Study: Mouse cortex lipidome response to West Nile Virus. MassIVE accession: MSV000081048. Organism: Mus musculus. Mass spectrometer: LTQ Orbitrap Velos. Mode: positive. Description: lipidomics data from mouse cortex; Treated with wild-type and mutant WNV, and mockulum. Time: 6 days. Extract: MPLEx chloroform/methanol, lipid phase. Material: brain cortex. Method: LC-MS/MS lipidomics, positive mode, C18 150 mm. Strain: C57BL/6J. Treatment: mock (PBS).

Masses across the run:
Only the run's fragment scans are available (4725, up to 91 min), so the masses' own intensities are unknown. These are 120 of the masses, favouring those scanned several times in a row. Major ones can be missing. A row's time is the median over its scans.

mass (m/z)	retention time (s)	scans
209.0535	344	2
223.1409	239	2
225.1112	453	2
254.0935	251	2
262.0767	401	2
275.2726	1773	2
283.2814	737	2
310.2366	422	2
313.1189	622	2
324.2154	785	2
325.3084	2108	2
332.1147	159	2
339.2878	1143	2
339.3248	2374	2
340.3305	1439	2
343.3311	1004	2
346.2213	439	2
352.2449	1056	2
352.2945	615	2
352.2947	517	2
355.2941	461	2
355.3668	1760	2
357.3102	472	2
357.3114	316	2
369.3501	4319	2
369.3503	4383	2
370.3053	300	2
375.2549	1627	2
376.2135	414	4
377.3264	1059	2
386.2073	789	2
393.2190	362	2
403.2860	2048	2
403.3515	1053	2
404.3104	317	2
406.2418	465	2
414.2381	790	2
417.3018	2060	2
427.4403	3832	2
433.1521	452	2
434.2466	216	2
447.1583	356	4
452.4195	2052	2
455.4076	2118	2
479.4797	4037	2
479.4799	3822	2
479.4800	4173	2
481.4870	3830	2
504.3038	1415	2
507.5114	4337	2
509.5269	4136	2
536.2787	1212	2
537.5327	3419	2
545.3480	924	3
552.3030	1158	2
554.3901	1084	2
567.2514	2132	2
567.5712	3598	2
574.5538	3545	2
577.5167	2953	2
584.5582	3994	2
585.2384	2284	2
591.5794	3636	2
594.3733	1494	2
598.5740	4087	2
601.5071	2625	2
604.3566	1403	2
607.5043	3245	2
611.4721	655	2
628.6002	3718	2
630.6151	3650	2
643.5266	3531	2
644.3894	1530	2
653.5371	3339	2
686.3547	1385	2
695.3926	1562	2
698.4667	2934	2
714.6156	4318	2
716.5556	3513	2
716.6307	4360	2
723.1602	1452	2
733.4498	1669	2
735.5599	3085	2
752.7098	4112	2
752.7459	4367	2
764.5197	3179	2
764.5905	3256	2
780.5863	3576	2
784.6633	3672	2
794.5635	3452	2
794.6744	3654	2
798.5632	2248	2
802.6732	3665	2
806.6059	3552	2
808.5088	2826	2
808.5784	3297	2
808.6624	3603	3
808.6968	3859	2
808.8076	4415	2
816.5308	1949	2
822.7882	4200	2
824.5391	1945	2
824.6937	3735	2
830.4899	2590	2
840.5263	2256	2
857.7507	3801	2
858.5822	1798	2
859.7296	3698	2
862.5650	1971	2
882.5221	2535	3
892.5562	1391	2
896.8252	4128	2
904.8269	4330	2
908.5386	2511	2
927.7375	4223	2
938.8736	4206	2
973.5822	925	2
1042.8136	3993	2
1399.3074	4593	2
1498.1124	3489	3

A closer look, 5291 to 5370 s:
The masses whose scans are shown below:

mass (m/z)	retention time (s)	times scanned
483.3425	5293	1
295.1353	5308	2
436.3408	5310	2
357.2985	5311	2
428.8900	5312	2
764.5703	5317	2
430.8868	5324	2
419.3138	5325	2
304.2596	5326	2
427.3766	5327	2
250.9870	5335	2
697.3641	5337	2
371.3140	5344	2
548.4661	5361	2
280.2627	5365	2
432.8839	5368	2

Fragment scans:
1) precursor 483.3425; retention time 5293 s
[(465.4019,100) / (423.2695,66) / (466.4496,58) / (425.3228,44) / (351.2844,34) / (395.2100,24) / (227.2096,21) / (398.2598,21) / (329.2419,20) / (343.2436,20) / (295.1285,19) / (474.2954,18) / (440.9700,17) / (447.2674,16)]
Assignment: Ion formula probably C29H48NaO4+. Another ion of the same compound would help confirm this.

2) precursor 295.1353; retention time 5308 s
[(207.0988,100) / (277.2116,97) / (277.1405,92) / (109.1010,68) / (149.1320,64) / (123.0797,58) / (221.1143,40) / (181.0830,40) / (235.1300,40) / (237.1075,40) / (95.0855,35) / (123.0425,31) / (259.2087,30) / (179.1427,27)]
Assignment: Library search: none. Formula: undetermined. Small ions: 149.1320 C11H17+, 109.1010 C8H13+, 95.0855 C7H11+.

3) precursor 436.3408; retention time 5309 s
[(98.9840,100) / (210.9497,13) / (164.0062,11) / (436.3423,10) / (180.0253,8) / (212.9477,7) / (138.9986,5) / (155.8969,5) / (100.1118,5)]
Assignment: Ion formula probably C26H46NO4+. A better scan would help confirm this. Some main peaks are unassigned, so the spectrum may be mixed.

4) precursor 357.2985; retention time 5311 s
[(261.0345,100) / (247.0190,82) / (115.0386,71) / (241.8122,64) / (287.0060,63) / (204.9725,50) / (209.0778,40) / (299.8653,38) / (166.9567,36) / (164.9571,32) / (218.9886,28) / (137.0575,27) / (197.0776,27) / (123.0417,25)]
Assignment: Likely formula C21H40O4 ([M+H]+, ion C21H41O4+). Some main peaks are unassigned, so the spectrum may be mixed.

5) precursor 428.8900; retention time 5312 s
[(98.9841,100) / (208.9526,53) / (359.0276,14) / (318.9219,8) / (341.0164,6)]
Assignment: Likely Tris(1,3-dichloro-2-propyl) phosphate, O=P(OC(CCl)CCl)(OC(CCl)CCl)OC(CCl)CCl or a close isomer (C9H15Cl6O4P, [M+H]+). (p = 0.77). Likely class: Organic phosphoric acids and derivatives.
Possible structures for C9H15Cl6O4P [M+H]+ (probability): Tris(1,3-dichloro-2-propyl) phosphate, O=P(OC(CCl)CCl)(OC(CCl)CCl)OC(CCl)CCl 0.49 | something else 0.51
Peaks: 208.9526 C3H8Cl2O4P+

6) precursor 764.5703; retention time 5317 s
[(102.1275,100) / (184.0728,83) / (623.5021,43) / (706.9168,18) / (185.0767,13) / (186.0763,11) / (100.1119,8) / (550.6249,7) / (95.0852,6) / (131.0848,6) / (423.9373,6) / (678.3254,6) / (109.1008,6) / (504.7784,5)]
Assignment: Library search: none. Formula: undetermined. Small ions: 131.0848 C10H11+, 109.1008 C8H13+, 102.1275 C6H16N+, 100.1119 C6H14N+, 95.0852 C7H11+.

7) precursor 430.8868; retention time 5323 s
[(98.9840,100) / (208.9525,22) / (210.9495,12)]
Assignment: Reads as inorganic or metal-containing ion. (p = 0.80)

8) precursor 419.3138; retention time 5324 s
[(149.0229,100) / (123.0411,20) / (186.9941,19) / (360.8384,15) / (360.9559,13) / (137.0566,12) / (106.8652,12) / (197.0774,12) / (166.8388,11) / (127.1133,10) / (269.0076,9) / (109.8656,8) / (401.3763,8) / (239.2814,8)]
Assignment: Ion formula probably C26H43O4+.

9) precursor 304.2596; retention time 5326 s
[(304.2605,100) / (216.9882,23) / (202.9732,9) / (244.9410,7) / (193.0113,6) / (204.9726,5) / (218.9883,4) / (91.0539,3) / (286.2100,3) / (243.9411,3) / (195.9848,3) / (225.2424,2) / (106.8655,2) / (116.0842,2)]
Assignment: Composition C18H35NNaO+; not identified further. Another ion of the same compound would help confirm this.

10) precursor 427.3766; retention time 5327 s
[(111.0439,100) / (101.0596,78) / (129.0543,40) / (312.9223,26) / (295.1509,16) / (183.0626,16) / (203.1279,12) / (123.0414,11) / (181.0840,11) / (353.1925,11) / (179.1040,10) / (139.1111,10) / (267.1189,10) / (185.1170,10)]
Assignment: Ion formula probably C26H51O4+. The call may need more than this one scan. (p = 0.57).
Peaks: 203.1279 C10H19O4+ | 185.1170 C10H17O3+ | 139.1111 C9H15O+ | 129.0543 C6H9O3+ | 111.0439 C6H7O2+ | 101.0596 C5H9O2+

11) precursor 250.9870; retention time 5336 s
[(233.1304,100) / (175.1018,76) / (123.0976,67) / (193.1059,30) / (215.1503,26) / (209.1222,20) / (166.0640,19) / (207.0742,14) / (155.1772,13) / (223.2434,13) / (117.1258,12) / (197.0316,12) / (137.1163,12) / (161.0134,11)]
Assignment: Reads as inorganic or metal-containing ion. A better scan would help confirm this. (p = 0.78)

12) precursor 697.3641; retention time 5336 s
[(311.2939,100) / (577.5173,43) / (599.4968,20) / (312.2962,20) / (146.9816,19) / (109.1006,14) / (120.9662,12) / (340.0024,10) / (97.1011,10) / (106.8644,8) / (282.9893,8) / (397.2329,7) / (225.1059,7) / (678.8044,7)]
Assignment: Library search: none. Formula: undetermined. Small ions: 109.1006 C8H13+, 97.1011 C7H13+.

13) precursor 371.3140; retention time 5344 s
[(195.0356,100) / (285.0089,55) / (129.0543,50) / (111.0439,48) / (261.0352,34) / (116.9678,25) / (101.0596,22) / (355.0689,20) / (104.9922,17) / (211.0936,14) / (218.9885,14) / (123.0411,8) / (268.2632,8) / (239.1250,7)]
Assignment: Composition C22H43O4+; not identified further.

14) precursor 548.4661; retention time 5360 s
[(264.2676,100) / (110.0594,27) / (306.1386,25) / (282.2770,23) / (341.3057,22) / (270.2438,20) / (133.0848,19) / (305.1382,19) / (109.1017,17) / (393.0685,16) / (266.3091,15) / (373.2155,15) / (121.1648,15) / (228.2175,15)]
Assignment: Ion formula probably C34H62NO4+.

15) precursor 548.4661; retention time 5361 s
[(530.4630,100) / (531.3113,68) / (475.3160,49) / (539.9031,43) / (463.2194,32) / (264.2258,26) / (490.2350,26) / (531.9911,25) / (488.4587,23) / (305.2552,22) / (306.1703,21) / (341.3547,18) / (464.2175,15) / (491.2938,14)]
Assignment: Ion formula probably C34H62NO4+.

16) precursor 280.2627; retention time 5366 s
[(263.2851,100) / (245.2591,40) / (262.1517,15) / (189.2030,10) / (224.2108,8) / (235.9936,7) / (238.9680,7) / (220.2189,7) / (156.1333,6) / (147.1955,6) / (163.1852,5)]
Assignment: Composition C18H34NO+; not identified further. A better scan would help confirm this. Some main peaks are unassigned, so the spectrum may be mixed.

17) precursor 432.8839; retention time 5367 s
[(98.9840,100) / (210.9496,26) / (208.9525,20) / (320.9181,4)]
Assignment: Reads as inorganic or metal-containing ion. (p = 0.80)

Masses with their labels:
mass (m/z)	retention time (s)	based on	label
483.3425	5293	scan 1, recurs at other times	tentatively C29H48NaO4+ (perhaps background, or a peak's tail)
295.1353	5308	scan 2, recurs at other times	unlabelled (perhaps background, or a peak's tail)
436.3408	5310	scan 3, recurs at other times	tentatively C26H46NO4+ (the spectrum may be mixed) (perhaps background, or a peak's tail)
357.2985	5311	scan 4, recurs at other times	probably C21H40O4 [M+H]+ (the spectrum may be mixed) (perhaps background, or a peak's tail)
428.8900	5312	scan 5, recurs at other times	likely Tris(1,3-dichloro-2-propyl) phosphate or an isomer, C9H15Cl6O4P [M+H]+, usually a lab contaminant (perhaps background, or a peak's tail)
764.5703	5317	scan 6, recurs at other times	unlabelled (perhaps background, or a peak's tail)
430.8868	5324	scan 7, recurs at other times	probably an inorganic or metal-containing ion (perhaps background, or a peak's tail)
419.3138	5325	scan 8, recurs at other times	tentatively C26H43O4+ (perhaps background, or a peak's tail)
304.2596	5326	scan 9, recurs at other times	probably C18H35NNaO+ (perhaps background, or a peak's tail)
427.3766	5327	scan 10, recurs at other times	tentatively C26H51O4+ (perhaps background, or a peak's tail)
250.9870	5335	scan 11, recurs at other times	probably an inorganic or metal-containing ion (perhaps background, or a peak's tail)
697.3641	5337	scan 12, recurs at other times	unlabelled (perhaps background, or a peak's tail)
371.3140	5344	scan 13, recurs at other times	probably C22H43O4+ (perhaps background, or a peak's tail)
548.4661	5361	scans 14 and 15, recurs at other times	tentatively C34H62NO4+ (perhaps background, or a peak's tail)
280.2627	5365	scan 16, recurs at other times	probably C18H34NO+ (the spectrum may be mixed) (perhaps background, or a peak's tail)
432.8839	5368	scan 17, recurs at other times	probably an inorganic or metal-containing ion (perhaps background, or a peak's tail)